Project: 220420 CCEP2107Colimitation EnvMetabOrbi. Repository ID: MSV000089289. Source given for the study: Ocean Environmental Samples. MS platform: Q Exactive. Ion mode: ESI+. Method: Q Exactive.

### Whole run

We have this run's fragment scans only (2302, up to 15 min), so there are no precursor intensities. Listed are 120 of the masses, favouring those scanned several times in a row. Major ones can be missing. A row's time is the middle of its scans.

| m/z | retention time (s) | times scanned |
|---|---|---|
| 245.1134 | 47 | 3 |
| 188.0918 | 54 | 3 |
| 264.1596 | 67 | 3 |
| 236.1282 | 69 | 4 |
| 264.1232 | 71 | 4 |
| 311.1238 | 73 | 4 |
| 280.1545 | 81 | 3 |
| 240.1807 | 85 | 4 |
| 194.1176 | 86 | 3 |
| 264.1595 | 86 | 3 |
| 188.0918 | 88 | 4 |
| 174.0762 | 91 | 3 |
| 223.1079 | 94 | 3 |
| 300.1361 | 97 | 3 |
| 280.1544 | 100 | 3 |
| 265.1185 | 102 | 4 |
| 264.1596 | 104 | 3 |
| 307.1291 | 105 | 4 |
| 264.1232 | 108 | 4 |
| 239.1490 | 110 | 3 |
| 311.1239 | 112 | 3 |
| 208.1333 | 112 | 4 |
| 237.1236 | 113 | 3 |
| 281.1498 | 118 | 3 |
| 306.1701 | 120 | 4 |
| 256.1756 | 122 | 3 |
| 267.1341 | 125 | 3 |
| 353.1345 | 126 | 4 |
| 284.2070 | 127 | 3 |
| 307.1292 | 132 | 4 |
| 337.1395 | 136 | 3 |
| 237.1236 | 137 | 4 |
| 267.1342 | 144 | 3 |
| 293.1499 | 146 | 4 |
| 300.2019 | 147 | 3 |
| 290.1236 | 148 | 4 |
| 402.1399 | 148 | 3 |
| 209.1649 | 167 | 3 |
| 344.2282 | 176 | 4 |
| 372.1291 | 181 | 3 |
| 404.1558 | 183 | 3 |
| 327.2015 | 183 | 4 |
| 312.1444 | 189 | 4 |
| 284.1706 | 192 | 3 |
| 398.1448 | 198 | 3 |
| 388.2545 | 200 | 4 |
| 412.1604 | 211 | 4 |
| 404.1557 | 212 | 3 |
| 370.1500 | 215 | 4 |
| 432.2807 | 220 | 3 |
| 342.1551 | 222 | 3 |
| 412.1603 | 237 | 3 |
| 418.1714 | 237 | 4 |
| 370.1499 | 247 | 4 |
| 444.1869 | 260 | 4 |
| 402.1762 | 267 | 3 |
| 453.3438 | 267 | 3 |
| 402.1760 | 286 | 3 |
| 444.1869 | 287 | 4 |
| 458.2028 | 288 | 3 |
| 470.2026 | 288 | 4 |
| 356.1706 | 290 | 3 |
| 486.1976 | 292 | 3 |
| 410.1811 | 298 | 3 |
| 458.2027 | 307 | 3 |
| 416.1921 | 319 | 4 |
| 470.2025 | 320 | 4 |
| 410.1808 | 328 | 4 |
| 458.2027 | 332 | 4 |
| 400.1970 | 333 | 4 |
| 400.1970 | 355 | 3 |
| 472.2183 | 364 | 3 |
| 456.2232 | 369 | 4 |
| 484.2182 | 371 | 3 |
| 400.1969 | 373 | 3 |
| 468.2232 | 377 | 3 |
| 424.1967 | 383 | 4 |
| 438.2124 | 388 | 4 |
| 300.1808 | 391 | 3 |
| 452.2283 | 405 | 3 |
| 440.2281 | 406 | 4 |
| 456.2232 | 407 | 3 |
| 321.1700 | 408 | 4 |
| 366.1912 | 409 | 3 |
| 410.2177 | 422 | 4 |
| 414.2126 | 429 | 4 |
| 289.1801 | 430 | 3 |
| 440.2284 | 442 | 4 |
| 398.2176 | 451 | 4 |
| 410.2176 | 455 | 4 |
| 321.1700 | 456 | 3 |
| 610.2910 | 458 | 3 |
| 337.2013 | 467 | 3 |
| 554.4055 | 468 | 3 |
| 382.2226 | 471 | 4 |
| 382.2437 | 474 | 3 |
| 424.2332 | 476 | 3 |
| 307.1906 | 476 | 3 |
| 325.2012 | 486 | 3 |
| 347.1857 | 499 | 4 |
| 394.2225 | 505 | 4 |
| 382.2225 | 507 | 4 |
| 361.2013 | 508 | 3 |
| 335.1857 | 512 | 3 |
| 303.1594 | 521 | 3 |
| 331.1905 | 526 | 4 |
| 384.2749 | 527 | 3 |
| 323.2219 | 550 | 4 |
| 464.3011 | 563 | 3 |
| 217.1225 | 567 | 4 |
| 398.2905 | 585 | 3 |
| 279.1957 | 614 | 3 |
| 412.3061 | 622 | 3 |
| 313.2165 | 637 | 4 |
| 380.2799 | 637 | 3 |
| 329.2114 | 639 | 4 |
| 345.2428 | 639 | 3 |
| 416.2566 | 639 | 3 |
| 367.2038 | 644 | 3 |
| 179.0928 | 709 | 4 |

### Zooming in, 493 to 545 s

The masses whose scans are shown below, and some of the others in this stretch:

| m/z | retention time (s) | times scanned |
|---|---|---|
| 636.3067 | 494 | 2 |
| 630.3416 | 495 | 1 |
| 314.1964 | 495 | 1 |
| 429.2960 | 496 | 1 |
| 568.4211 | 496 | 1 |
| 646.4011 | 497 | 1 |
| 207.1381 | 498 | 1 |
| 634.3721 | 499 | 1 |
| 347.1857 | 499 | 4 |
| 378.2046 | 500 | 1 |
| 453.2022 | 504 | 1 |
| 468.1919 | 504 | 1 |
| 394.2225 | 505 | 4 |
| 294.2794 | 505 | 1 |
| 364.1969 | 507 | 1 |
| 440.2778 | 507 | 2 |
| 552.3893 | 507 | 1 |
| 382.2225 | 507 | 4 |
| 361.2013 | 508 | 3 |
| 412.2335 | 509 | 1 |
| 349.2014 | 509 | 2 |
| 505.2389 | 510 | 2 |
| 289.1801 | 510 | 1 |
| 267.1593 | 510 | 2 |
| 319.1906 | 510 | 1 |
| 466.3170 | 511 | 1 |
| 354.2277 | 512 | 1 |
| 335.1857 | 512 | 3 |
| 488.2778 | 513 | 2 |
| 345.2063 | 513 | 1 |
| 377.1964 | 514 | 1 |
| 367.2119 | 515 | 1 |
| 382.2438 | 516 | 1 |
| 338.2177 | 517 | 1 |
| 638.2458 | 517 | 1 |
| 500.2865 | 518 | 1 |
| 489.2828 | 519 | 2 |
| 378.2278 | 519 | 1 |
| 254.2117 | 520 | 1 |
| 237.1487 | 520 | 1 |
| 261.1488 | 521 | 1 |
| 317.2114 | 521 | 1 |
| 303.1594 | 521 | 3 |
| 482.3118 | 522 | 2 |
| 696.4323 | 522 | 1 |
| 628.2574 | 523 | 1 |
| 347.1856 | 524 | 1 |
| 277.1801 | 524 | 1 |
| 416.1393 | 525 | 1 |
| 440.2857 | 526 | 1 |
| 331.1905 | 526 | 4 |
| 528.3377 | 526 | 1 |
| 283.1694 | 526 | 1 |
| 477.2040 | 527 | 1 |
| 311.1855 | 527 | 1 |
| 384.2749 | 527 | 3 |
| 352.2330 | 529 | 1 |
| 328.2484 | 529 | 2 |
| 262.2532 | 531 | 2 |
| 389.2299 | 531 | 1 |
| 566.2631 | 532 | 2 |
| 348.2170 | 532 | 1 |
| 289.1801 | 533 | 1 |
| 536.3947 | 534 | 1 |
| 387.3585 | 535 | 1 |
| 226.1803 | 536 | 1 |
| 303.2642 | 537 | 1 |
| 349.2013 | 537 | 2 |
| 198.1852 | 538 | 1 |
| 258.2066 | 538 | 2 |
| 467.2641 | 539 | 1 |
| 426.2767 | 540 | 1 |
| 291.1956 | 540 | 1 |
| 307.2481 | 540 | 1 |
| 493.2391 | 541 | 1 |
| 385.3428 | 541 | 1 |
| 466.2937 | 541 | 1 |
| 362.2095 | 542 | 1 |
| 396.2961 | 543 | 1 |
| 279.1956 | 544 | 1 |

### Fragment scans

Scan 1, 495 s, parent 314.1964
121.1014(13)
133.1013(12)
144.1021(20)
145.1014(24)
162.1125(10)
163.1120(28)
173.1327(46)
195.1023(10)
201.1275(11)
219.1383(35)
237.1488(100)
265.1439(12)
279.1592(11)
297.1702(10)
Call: Composition C16H28NO5+; not identified further. Confidence 1.00.
Peak formulas, by exact mass: 121.1014 = C9H13+ | 133.1013 = C10H13+ | 145.1014 = C11H13+ | 162.1125 = C7H16NO3+ | 163.1120 = C11H15O+ | 173.1327 = C13H17+ | 195.1023 = C11H15O3+ | 201.1275 = C14H17O+ | 219.1383 = C14H19O2+ | 237.1488 = C14H21O3+ | 265.1439 = C15H21O4+ | 279.1592 = C16H23O4+ | 297.1702 = C16H25O5+

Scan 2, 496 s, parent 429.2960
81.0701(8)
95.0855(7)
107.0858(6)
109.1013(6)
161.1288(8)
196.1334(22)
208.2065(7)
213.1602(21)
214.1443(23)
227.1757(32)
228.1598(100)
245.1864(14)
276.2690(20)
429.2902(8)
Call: Likely formula C22H40N2O6 ([M+H]+, ion C22H41N2O6+). Confidence 0.99. Likely class: Fatty Acyls.
Peak formulas, by exact mass: 81.0701 = C6H9+ | 95.0855 = C7H11+ | 107.0858 = C8H11+ | 109.1013 = C8H13+ | 161.1288 = C7H17N2O2+ | 196.1334 = C11H18NO2+ | 208.2065 = C14H26N+ | 213.1602 = C11H21N2O2+ | 214.1443 = C11H20NO3+ | 227.1757 = C12H23N2O2+ | 228.1598 = C12H22NO3+ | 245.1864 = C12H25N2O3+ | 276.2690 = C19H34N+

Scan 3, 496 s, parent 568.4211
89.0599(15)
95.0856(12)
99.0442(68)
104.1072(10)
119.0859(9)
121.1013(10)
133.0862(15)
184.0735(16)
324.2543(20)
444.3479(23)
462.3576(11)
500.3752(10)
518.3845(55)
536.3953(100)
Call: Composition C32H58NO7+; not identified further. Confidence 0.93.
Peak formulas, by exact mass: 95.0856 = C7H11+ | 99.0442 = C5H7O2+ | 104.1072 = C5H14NO+ | 119.0859 = C9H11+ | 121.1013 = C9H13+ | 324.2543 = C19H34NO3+ | 462.3576 = C28H48NO4+ | 500.3752 = C31H50NO4+ | 518.3845 = C31H52NO5+ | 536.3953 = C31H54NO6+

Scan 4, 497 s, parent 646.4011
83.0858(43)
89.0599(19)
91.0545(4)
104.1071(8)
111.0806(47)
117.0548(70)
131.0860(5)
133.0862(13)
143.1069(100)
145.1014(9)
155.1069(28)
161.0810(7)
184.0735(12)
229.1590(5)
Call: Likely formula C29H56O14 ([M+NH4]+, ion C29H60NO14+). Confidence 0.99. Likely class: Carboxylic acids and derivatives.
Peak formulas, by exact mass: 83.0858 = C6H11+ | 89.0599 = C4H9O2+ | 91.0545 = C7H7+ | 111.0806 = C7H11O+ | 117.0548 = C5H9O3+ | 131.0860 = C10H11+ | 133.0862 = C6H13O3+ | 143.1069 = C8H15O2+ | 145.1014 = C11H13+ | 155.1069 = C9H15O2+ | 161.0810 = C7H13O4+ | 229.1590 = C16H21O+

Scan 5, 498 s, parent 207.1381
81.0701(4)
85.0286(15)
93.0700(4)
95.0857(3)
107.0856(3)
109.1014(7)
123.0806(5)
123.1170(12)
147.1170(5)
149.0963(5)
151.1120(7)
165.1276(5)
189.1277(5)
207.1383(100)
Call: Composition C13H19O2+; not identified further. Confidence 0.99.
Peak formulas, by exact mass: 81.0701 = C6H9+ | 85.0286 = C4H5O2+ | 93.0700 = C7H9+ | 95.0857 = C7H11+ | 107.0856 = C8H11+ | 109.1014 = C8H13+ | 123.0806 = C8H11O+ | 123.1170 = C9H15+ | 147.1170 = C11H15+ | 149.0963 = C10H13O+ | 151.1120 = C10H15O+ | 165.1276 = C11H17O+ | 189.1277 = C13H17O+ | 207.1383 = C13H19O2+ (precursor)

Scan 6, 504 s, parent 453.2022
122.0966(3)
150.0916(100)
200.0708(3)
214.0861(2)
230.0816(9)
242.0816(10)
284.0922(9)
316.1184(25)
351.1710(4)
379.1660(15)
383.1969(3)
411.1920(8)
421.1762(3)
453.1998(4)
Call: Best ion formula, uncertain: C25H29N2O6+. Confidence 0.88.
Peak formulas, by exact mass: 150.0916 = C9H12NO+ | 230.0816 = C13H12NO3+ | 242.0816 = C14H12NO3+ | 284.0922 = C16H14NO4+ | 316.1184 = C17H18NO5+ | 351.1710 = C21H23N2O3+ | 379.1660 = C22H23N2O4+ | 411.1920 = C23H27N2O5+ | 453.1998 = C25H29N2O6+ (precursor)

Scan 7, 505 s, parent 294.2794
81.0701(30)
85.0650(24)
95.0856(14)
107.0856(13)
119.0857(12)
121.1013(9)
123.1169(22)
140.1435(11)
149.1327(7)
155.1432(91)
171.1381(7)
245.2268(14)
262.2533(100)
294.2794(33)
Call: Likely formula C19H35NO ([M+H]+, ion C19H36NO+). Confidence 0.92.
Peak formulas, by exact mass: 81.0701 = C6H9+ | 85.0650 = C5H9O+ | 95.0856 = C7H11+ | 107.0856 = C8H11+ | 119.0857 = C9H11+ | 121.1013 = C9H13+ | 123.1169 = C9H15+ | 140.1435 = C9H18N+ | 149.1327 = C11H17+ | 155.1432 = C10H19O+ | 245.2268 = C18H29+ | 262.2533 = C18H32N+ | 294.2794 = C19H36NO+ (precursor)

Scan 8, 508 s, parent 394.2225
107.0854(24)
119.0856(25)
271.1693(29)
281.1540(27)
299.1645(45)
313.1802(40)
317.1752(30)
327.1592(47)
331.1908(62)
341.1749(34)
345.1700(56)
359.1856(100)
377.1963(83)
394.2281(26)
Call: Likely formula C21H28O6 ([M+NH4]+, ion C21H32NO6+). Confidence 0.96.
Peak formulas, by exact mass: 107.0854 = C8H11+ | 119.0856 = C9H11+ | 271.1693 = C18H23O2+ | 281.1540 = C19H21O2+ | 299.1645 = C19H23O3+ | 313.1802 = C20H25O3+ | 317.1752 = C19H25O4+ | 327.1592 = C20H23O4+ | 331.1908 = C20H27O4+ | 341.1749 = C21H25O4+ | 345.1700 = C20H25O5+ | 359.1856 = C21H27O5+ | 377.1963 = C21H29O6+

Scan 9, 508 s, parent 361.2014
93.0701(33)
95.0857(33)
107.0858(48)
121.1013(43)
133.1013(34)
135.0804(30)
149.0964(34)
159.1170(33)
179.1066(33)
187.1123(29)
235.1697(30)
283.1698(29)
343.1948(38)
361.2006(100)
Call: Composition C21H29O5+; not identified further. Confidence 0.99.
Peak formulas, by exact mass: 93.0701 = C7H9+ | 95.0857 = C7H11+ | 107.0858 = C8H11+ | 121.1013 = C9H13+ | 133.1013 = C10H13+ | 135.0804 = C9H11O+ | 149.0964 = C10H13O+ | 159.1170 = C12H15+ | 179.1066 = C11H15O2+ | 187.1123 = C13H15O+ | 235.1697 = C15H23O2+ | 283.1698 = C19H23O2+ | 361.2006 = C21H29O5+ (precursor)

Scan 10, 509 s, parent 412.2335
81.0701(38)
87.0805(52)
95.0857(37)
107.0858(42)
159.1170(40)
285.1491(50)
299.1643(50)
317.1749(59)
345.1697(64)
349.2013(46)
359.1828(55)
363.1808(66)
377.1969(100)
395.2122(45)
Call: Likely formula C21H30O7 ([M+NH4]+, ion C21H34NO7+). Confidence 0.97.
Peak formulas, by exact mass: 81.0701 = C6H9+ | 87.0805 = C5H11O+ | 95.0857 = C7H11+ | 107.0858 = C8H11+ | 159.1170 = C12H15+ | 285.1491 = C18H21O3+ | 299.1643 = C19H23O3+ | 317.1749 = C19H25O4+ | 345.1697 = C20H25O5+ | 349.2013 = C20H29O5+ | 363.1808 = C20H27O6+ | 377.1969 = C21H29O6+

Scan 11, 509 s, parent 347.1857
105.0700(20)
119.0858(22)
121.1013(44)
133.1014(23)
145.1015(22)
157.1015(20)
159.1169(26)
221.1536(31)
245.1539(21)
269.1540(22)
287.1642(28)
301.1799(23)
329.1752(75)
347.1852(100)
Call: Composition C20H27O5+; not identified further. Confidence 1.00.
Peak formulas, by exact mass: 105.0700 = C8H9+ | 119.0858 = C9H11+ | 121.1013 = C9H13+ | 133.1014 = C10H13+ | 145.1015 = C11H13+ | 157.1015 = C12H13+ | 159.1169 = C12H15+ | 221.1536 = C14H21O2+ | 245.1539 = C16H21O2+ | 269.1540 = C18H21O2+ | 287.1642 = C18H23O3+ | 301.1799 = C19H25O3+ | 329.1752 = C20H25O4+ | 347.1852 = C20H27O5+ (precursor)

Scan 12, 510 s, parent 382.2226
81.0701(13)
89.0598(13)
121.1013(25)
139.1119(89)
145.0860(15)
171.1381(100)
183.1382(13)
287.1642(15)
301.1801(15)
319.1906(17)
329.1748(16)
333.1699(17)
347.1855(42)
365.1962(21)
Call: Likely formula C20H28O6 ([M+NH4]+, ion C20H32NO6+). Confidence 0.98.
Peak formulas, by exact mass: 81.0701 = C6H9+ | 89.0598 = C4H9O2+ | 121.1013 = C9H13+ | 139.1119 = C9H15O+ | 145.0860 = C7H13O3+ | 171.1381 = C10H19O2+ | 183.1382 = C11H19O2+ | 287.1642 = C18H23O3+ | 301.1801 = C19H25O3+ | 319.1906 = C19H27O4+ | 329.1748 = C20H25O4+ | 333.1699 = C19H25O5+ | 347.1855 = C20H27O5+ | 365.1962 = C20H29O6+

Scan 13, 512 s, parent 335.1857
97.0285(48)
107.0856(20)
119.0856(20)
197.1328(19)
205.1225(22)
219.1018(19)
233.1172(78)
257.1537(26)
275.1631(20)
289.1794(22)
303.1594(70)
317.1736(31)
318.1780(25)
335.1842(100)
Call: Composition C19H27O5+; not identified further. Confidence 1.00.
Peak formulas, by exact mass: 97.0285 = C5H5O2+ | 107.0856 = C8H11+ | 119.0856 = C9H11+ | 197.1328 = C15H17+ | 205.1225 = C13H17O2+ | 219.1018 = C13H15O3+ | 233.1172 = C14H17O3+ | 257.1537 = C17H21O2+ | 289.1794 = C18H25O3+ | 303.1594 = C18H23O4+ | 335.1842 = C19H27O5+ (precursor)

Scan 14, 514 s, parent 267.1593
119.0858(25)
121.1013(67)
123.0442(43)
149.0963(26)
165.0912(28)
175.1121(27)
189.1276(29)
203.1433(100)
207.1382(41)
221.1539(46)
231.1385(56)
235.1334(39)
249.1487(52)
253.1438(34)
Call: Composition C15H23O4+; not identified further. Confidence 1.00. Likely class: Prenol lipids.
Peak formulas, by exact mass: 119.0858 = C9H11+ | 121.1013 = C9H13+ | 123.0442 = C7H7O2+ | 149.0963 = C10H13O+ | 165.0912 = C10H13O2+ | 175.1121 = C12H15O+ | 189.1276 = C13H17O+ | 203.1433 = C14H19O+ | 207.1382 = C13H19O2+ | 221.1539 = C14H21O2+ | 231.1385 = C15H19O2+ | 235.1334 = C14H19O3+ | 249.1487 = C15H21O3+ | 253.1438 = C14H21O4+

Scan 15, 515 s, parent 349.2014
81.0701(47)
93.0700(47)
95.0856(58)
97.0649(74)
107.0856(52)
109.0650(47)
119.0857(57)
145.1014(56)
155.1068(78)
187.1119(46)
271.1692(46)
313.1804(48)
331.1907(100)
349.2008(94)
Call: Likely formula C20H28O5 ([M+H]+, ion C20H29O5+). Confidence 0.84.
Peak formulas, by exact mass: 81.0701 = C6H9+ | 93.0700 = C7H9+ | 95.0856 = C7H11+ | 97.0649 = C6H9O+ | 107.0856 = C8H11+ | 109.0650 = C7H9O+ | 119.0857 = C9H11+ | 145.1014 = C11H13+ | 155.1068 = C9H15O2+ | 187.1119 = C13H15O+ | 271.1692 = C18H23O2+ | 313.1804 = C20H25O3+ | 331.1907 = C20H27O4+ | 349.2008 = C20H29O5+ (precursor)

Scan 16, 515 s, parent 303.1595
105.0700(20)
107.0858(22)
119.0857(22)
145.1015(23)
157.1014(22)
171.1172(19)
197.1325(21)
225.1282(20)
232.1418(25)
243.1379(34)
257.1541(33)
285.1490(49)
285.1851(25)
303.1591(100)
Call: Composition C18H23O4+; not identified further. Confidence 1.00.
Peak formulas, by exact mass: 105.0700 = C8H9+ | 107.0858 = C8H11+ | 119.0857 = C9H11+ | 145.1015 = C11H13+ | 157.1014 = C12H13+ | 171.1172 = C13H15+ | 197.1325 = C15H17+ | 225.1282 = C16H17O+ | 243.1379 = C16H19O2+ | 257.1541 = C17H21O2+ | 285.1490 = C18H21O3+ | 303.1591 = C18H23O4+ (precursor)

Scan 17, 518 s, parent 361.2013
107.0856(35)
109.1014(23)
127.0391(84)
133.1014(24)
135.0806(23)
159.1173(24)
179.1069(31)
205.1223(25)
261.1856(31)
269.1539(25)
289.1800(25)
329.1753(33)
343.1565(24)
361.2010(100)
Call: Composition C21H29O5+; not identified further. Confidence 1.00.
Peak formulas, by exact mass: 107.0856 = C8H11+ | 109.1014 = C8H13+ | 127.0391 = C6H7O3+ | 133.1014 = C10H13+ | 135.0806 = C9H11O+ | 159.1173 = C12H15+ | 179.1069 = C11H15O2+ | 205.1223 = C13H17O2+ | 261.1856 = C17H25O2+ | 269.1539 = C18H21O2+ | 289.1800 = C18H25O3+ | 329.1753 = C20H25O4+ | 361.2010 = C21H29O5+ (precursor)

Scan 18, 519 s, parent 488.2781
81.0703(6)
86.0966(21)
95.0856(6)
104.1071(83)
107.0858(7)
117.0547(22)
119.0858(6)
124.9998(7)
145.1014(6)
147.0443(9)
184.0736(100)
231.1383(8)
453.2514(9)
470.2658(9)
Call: LPC 16:4, C24H42NO7P, [M+H]+; lysophosphatidylcholine by its class-specific fragments.
Peak formulas, by exact mass: 81.0703 = C6H9+ | 86.0966 = C5H12N+ | 95.0856 = C7H11+ | 104.1071 = C5H14NO+ | 107.0858 = C8H11+ | 117.0547 = C5H9O3+ | 119.0858 = C9H11+ | 124.9998 = C2H6O4P+ | 145.1014 = C11H13+ | 147.0443 = C9H7O2+ | 184.0736 = C5H15NO4P+ | 231.1383 = C15H19O2+ | 470.2658 = C24H41NO6P+

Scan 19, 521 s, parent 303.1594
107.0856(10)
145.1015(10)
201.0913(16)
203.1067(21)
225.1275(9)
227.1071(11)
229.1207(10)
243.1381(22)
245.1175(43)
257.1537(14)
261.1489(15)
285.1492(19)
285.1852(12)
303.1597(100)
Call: Composition C18H23O4+; not identified further. Confidence 1.00.
Peak formulas, by exact mass: 107.0856 = C8H11+ | 145.1015 = C11H13+ | 201.0913 = C13H13O2+ | 203.1067 = C13H15O2+ | 225.1275 = C16H17O+ | 227.1071 = C15H15O2+ | 243.1381 = C16H19O2+ | 245.1175 = C15H17O3+ | 257.1537 = C17H21O2+ | 261.1489 = C16H21O3+ | 285.1492 = C18H21O3+ | 303.1597 = C18H23O4+ (precursor)

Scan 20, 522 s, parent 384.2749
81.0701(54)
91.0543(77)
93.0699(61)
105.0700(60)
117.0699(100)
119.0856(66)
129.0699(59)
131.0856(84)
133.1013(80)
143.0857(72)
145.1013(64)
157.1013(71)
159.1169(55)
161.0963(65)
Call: Composition C21H38NO5+; not identified further. Confidence 0.99.
Peak formulas, by exact mass: 81.0701 = C6H9+ | 91.0543 = C7H7+ | 93.0699 = C7H9+ | 105.0700 = C8H9+ | 117.0699 = C9H9+ | 119.0856 = C9H11+ | 129.0699 = C10H9+ | 131.0856 = C10H11+ | 133.1013 = C10H13+ | 143.0857 = C11H11+ | 145.1013 = C11H13+ | 157.1013 = C12H13+ | 159.1169 = C12H15+ | 161.0963 = C11H13O+

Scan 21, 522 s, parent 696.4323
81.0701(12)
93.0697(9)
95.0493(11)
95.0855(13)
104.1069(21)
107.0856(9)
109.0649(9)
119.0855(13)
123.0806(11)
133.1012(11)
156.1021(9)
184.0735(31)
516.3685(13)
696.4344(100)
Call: Neutral losses: C6H12O6 to 516.3685. Candidate ion formulas, none certain: C37H62NO11+, score 0.81. If C37H62NO11+: assigned ions: 516.3685 C31H50NO5+, 156.1021 C8H14NO2+, 133.1012 C10H13+, 123.0806 C8H11O+, 119.0855 C9H11+, 109.0649 C7H9O+, 107.0856 C8H11+, 95.0855 C7H11+, 95.0493 C6H7O+, 93.0697 C7H9+, 81.0701 C6H9+.

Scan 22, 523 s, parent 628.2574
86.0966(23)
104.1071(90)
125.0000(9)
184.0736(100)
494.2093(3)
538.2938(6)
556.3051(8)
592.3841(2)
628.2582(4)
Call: Low-mass fragments fit 104.1071 C5H14NO+, 86.0966 C5H12N+.

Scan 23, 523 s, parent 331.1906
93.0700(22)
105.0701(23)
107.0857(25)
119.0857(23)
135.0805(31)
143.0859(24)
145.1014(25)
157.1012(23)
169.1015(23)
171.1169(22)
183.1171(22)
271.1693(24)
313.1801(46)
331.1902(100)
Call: Composition C20H27O4+; not identified further. Confidence 0.99.
Peak formulas, by exact mass: 93.0700 = C7H9+ | 105.0701 = C8H9+ | 107.0857 = C8H11+ | 119.0857 = C9H11+ | 135.0805 = C9H11O+ | 143.0859 = C11H11+ | 145.1014 = C11H13+ | 157.1012 = C12H13+ | 169.1015 = C13H13+ | 171.1169 = C13H15+ | 183.1171 = C14H15+ | 271.1693 = C18H23O2+ | 313.1801 = C20H25O3+ | 331.1902 = C20H27O4+ (precursor)

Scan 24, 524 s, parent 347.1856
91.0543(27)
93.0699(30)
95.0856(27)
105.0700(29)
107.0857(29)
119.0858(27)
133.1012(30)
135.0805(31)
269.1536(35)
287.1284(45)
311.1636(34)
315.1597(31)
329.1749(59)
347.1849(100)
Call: Composition C20H27O5+; not identified further. Confidence 1.00.
Peak formulas, by exact mass: 91.0543 = C7H7+ | 93.0699 = C7H9+ | 95.0856 = C7H11+ | 105.0700 = C8H9+ | 107.0857 = C8H11+ | 119.0858 = C9H11+ | 133.1012 = C10H13+ | 135.0805 = C9H11O+ | 269.1536 = C18H21O2+ | 287.1284 = C17H19O4+ | 311.1636 = C20H23O3+ | 315.1597 = C19H23O4+ | 329.1749 = C20H25O4+ | 347.1849 = C20H27O5+ (precursor)

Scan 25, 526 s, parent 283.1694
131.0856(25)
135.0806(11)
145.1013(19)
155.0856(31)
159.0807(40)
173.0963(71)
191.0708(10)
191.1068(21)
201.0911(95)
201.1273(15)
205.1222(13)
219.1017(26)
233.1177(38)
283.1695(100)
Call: Composition C19H23O2+; not identified further. Confidence 1.00.
Peak formulas, by exact mass: 131.0856 = C10H11+ | 135.0806 = C9H11O+ | 145.1013 = C11H13+ | 155.0856 = C12H11+ | 159.0807 = C11H11O+ | 173.0963 = C12H13O+ | 191.1068 = C12H15O2+ | 201.0911 = C13H13O2+ | 201.1273 = C14H17O+ | 205.1222 = C13H17O2+ | 283.1695 = C19H23O2+ (precursor)

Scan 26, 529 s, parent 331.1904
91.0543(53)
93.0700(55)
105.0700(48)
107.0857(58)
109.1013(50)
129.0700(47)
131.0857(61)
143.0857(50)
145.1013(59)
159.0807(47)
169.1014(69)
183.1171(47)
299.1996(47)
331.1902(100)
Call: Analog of 9-hydroxy-1,4a-dimethyl-7-propan-2-yl-2,3,4,9,10,10a-hexahydrophenanthrene-1-carboxylic acid (CC(C)c1ccc2c(c1)C(O)CC1C(C)(C(=O)O)CCCC21C); mass difference +13.9793, +O -H2. Ion C20H27O4+, neutral C20H26O4. The link is tentative.
Peak formulas, by exact mass: 91.0543 = C7H7+ | 93.0700 = C7H9+ | 105.0700 = C8H9+ | 107.0857 = C8H11+ | 109.1013 = C8H13+ | 129.0700 = C10H9+ | 131.0857 = C10H11+ | 143.0857 = C11H11+ | 145.1013 = C11H13+ | 159.0807 = C11H11O+ | 169.1014 = C13H13+ | 183.1171 = C14H15+ | 331.1902 = C20H27O4+ (precursor)

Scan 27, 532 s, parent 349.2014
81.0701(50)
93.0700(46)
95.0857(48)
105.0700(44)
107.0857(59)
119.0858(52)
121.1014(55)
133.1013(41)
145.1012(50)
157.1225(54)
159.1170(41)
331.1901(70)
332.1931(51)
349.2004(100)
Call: Likely formula C20H28O5 ([M+H]+, ion C20H29O5+). Confidence 0.83.
Peak formulas, by exact mass: 81.0701 = C6H9+ | 93.0700 = C7H9+ | 95.0857 = C7H11+ | 105.0700 = C8H9+ | 107.0857 = C8H11+ | 119.0858 = C9H11+ | 121.1014 = C9H13+ | 133.1013 = C10H13+ | 145.1012 = C11H13+ | 157.1225 = C9H17O2+ | 159.1170 = C12H15+ | 331.1901 = C20H27O4+ | 349.2004 = C20H29O5+ (precursor)

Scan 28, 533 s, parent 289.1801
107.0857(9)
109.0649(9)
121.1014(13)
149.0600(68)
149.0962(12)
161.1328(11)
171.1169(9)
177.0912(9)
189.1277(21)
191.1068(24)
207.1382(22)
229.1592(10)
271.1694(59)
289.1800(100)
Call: Composition C18H25O3+; not identified further. Confidence 1.00.
Peak formulas, by exact mass: 107.0857 = C8H11+ | 109.0649 = C7H9O+ | 121.1014 = C9H13+ | 149.0600 = C9H9O2+ | 149.0962 = C10H13O+ | 161.1328 = C12H17+ | 171.1169 = C13H15+ | 177.0912 = C11H13O2+ | 189.1277 = C13H17O+ | 191.1068 = C12H15O2+ | 207.1382 = C13H19O2+ | 229.1592 = C16H21O+ | 271.1694 = C18H23O2+ | 289.1800 = C18H25O3+ (precursor)

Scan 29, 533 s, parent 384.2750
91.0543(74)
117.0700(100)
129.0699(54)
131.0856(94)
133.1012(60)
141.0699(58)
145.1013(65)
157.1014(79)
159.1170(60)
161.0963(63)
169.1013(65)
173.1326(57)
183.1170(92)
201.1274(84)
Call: Composition C21H38NO5+; not identified further. Confidence 0.99.
Peak formulas, by exact mass: 91.0543 = C7H7+ | 117.0700 = C9H9+ | 129.0699 = C10H9+ | 131.0856 = C10H11+ | 133.1012 = C10H13+ | 141.0699 = C11H9+ | 145.1013 = C11H13+ | 157.1014 = C12H13+ | 159.1170 = C12H15+ | 161.0963 = C11H13O+ | 169.1013 = C13H13+ | 173.1326 = C13H17+ | 183.1170 = C14H15+ | 201.1274 = C14H17O+

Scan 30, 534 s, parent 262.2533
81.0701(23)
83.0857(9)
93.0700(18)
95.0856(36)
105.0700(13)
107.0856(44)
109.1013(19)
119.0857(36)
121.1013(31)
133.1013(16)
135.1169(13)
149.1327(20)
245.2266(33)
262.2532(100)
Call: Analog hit: FA 18:2 | [M+H-H2O]+ | delta -0.9840 | +HN -O. Ion formula C18H32N+. Reads as O replaced by NH (such as acid to amide). The scaffold is a hypothesis.
Peak formulas, by exact mass: 81.0701 = C6H9+ | 83.0857 = C6H11+ | 93.0700 = C7H9+ | 95.0856 = C7H11+ | 105.0700 = C8H9+ | 107.0856 = C8H11+ | 109.1013 = C8H13+ | 119.0857 = C9H11+ | 121.1013 = C9H13+ | 133.1013 = C10H13+ | 135.1169 = C10H15+ | 149.1327 = C11H17+ | 245.2266 = C18H29+ | 262.2532 = C18H32N+ (precursor)

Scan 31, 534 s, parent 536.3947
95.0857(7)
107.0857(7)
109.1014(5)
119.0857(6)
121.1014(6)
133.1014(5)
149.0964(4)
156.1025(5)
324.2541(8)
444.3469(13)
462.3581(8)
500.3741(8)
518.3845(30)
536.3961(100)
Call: Composition C31H54NO6+; not identified further. Confidence 0.99.
Peak formulas, by exact mass: 95.0857 = C7H11+ | 107.0857 = C8H11+ | 109.1014 = C8H13+ | 119.0857 = C9H11+ | 121.1014 = C9H13+ | 133.1014 = C10H13+ | 149.0964 = C10H13O+ | 156.1025 = C8H14NO2+ | 324.2541 = C19H34NO3+ | 444.3469 = C28H46NO3+ | 462.3581 = C28H48NO4+ | 500.3741 = C31H50NO4+ | 518.3845 = C31H52NO5+ | 536.3961 = C31H54NO6+ (precursor)

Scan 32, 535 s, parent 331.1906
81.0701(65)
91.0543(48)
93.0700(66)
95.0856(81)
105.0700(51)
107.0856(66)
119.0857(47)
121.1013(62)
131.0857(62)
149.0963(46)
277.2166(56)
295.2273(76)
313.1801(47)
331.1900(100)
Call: Composition C20H27O4+; not identified further. Confidence 1.00.
Peak formulas, by exact mass: 81.0701 = C6H9+ | 91.0543 = C7H7+ | 93.0700 = C7H9+ | 95.0856 = C7H11+ | 105.0700 = C8H9+ | 107.0856 = C8H11+ | 119.0857 = C9H11+ | 121.1013 = C9H13+ | 131.0857 = C10H11+ | 149.0963 = C10H13O+ | 313.1801 = C20H25O3+ | 331.1900 = C20H27O4+ (precursor)

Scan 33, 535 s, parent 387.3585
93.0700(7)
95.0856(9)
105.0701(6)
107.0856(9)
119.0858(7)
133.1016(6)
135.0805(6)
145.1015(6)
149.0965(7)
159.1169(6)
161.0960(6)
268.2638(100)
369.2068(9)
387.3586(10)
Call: [M]+ of C22H47N2O3; a weak lead is CCCCCCCCCCCCCC(=O)NCCC[N+](C)(C)CC(O)CO or something close to it. Confidence 0.52.
Peak formulas, by exact mass: 93.0700 = C7H9+ | 95.0856 = C7H11+ | 105.0701 = C8H9+ | 107.0856 = C8H11+ | 119.0858 = C9H11+ | 133.1016 = C10H13+ | 135.0805 = C9H11O+ | 145.1015 = C11H13+ | 149.0965 = C10H13O+ | 159.1169 = C12H15+ | 161.0960 = C11H13O+ | 268.2638 = C17H34NO+ | 387.3586 = C22H47N2O3+ (precursor)
Structure candidates for C22H47N2O3 [M]+, most likely first: CCCCCCCCCCCCCC(=O)NCCC[N+](C)(C)CC(O)CO 37% | something else 63%

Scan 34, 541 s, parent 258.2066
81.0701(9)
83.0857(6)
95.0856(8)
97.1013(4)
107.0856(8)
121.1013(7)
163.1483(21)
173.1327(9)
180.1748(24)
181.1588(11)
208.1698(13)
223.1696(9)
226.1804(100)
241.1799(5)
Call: Composition C14H28NO3+; not identified further. Confidence 1.00. Likely class: Fatty Acyls.
Peak formulas, by exact mass: 81.0701 = C6H9+ | 83.0857 = C6H11+ | 95.0856 = C7H11+ | 97.1013 = C7H13+ | 107.0856 = C8H11+ | 121.1013 = C9H13+ | 163.1483 = C12H19+ | 173.1327 = C13H17+ | 180.1748 = C12H22N+ | 181.1588 = C12H21O+ | 208.1698 = C13H22NO+ | 223.1696 = C14H23O2+ | 226.1804 = C13H24NO2+ | 241.1799 = C14H25O3+

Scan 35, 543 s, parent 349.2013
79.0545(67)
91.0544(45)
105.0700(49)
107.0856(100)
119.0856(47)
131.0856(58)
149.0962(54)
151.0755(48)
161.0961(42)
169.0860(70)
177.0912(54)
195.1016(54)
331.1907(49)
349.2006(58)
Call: Likely formula C20H28O5 ([M+H]+, ion C20H29O5+). Confidence 0.91.
Peak formulas, by exact mass: 79.0545 = C6H7+ | 91.0544 = C7H7+ | 105.0700 = C8H9+ | 107.0856 = C8H11+ | 119.0856 = C9H11+ | 131.0856 = C10H11+ | 149.0962 = C10H13O+ | 151.0755 = C9H11O2+ | 161.0961 = C11H13O+ | 169.0860 = C9H13O3+ | 177.0912 = C11H13O2+ | 195.1016 = C11H15O3+ | 331.1907 = C20H27O4+ | 349.2006 = C20H29O5+ (precursor)

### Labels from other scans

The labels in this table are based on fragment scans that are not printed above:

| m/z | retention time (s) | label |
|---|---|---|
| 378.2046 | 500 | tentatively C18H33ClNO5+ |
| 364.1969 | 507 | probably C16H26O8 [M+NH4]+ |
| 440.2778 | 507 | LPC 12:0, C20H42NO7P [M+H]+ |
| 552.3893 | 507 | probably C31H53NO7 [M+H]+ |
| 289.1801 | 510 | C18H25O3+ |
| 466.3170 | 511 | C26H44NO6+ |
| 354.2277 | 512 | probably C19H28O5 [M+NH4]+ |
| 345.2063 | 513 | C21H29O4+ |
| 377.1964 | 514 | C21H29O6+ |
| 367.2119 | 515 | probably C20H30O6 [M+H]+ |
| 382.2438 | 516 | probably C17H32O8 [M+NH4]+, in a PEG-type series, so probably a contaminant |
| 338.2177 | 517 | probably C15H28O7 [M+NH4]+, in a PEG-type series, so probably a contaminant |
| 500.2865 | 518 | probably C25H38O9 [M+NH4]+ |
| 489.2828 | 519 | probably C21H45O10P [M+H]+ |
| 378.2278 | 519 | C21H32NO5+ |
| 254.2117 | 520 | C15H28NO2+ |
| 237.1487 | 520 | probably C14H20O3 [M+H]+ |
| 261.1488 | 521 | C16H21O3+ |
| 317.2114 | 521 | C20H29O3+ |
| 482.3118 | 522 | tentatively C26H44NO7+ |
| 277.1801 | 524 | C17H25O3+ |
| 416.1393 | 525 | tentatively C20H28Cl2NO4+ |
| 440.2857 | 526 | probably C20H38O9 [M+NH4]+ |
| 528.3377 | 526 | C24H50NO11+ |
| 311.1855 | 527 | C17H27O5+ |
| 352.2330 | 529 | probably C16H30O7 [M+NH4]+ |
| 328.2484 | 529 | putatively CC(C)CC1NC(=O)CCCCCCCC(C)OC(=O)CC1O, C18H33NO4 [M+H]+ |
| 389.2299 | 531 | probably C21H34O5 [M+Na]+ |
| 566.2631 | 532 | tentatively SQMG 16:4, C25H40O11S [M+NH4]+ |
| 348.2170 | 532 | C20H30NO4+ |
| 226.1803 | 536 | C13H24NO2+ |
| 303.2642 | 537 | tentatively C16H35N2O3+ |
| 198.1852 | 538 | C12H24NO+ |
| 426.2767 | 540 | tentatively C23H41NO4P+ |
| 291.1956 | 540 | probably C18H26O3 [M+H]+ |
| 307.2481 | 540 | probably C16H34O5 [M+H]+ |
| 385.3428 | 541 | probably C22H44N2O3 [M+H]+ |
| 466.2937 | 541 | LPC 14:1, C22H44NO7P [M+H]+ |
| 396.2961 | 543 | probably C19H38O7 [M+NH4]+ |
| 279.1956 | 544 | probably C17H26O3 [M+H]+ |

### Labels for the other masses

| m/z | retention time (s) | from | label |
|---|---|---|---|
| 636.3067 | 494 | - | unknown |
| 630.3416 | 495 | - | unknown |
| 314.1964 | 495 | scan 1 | C16H28NO5+ |
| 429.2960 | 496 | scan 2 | probably C22H40N2O6 [M+H]+ |
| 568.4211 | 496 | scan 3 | C32H58NO7+ |
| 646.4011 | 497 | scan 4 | probably C29H56O14 [M+NH4]+, in a PEG-type series, so probably a contaminant |
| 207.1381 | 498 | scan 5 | C13H19O2+ |
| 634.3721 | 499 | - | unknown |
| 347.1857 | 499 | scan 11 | C20H27O5+ |
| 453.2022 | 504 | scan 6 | tentatively C25H29N2O6+ |
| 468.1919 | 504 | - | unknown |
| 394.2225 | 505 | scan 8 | probably C21H28O6 [M+NH4]+ |
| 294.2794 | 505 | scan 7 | probably C19H35NO [M+H]+ |
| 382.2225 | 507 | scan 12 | probably C20H28O6 [M+NH4]+ |
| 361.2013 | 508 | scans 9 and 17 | C21H29O5+ |
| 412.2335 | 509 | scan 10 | probably C21H30O7 [M+NH4]+ |
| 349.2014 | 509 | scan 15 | probably C20H28O5 [M+H]+ |
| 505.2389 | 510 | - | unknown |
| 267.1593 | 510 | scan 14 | C15H23O4+ |
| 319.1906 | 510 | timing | probably [M+H-H2O]+ of the molecule that gives 354.2277 (C19H28O5) |
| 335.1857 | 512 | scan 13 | C19H27O5+ |
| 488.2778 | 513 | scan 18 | LPC 16:4, C24H42NO7P [M+H]+ |
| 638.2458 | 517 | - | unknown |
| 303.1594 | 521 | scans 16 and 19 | C18H23O4+ |
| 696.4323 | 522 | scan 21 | unknown |
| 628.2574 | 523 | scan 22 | unknown |
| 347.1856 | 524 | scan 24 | C20H27O5+ |
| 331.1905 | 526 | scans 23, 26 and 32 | C20H27O4+ |
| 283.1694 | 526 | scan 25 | C19H23O2+ |
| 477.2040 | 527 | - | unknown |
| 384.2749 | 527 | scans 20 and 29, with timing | probably [M+NH4]+ of the molecule that gives 389.2299 (C21H34O5) |
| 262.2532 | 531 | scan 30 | C18H32N+ |
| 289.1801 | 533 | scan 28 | C18H25O3+ |
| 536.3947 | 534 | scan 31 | C31H54NO6+ |
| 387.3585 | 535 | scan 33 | tentatively CCCCCCCCCCCCCC(=O)NCCC[N+](C)(C)CC(O)CO or an isomer, C22H47N2O3 [M]+, usually a lab contaminant |
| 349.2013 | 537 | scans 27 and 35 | probably C20H28O5 [M+H]+ |
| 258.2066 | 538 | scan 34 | C14H28NO3+ |
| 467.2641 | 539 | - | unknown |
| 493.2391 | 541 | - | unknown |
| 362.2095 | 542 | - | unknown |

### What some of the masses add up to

- At 512 s, 2 masses probably come from one molecule, C19H28O5: 354.2277 [M+NH4]+ and 319.1906 [M+H-H2O]+.
- At 531 s, 2 masses probably come from one molecule, C21H34O5: 389.2299 [M+Na]+ and 384.2749 [M+NH4]+.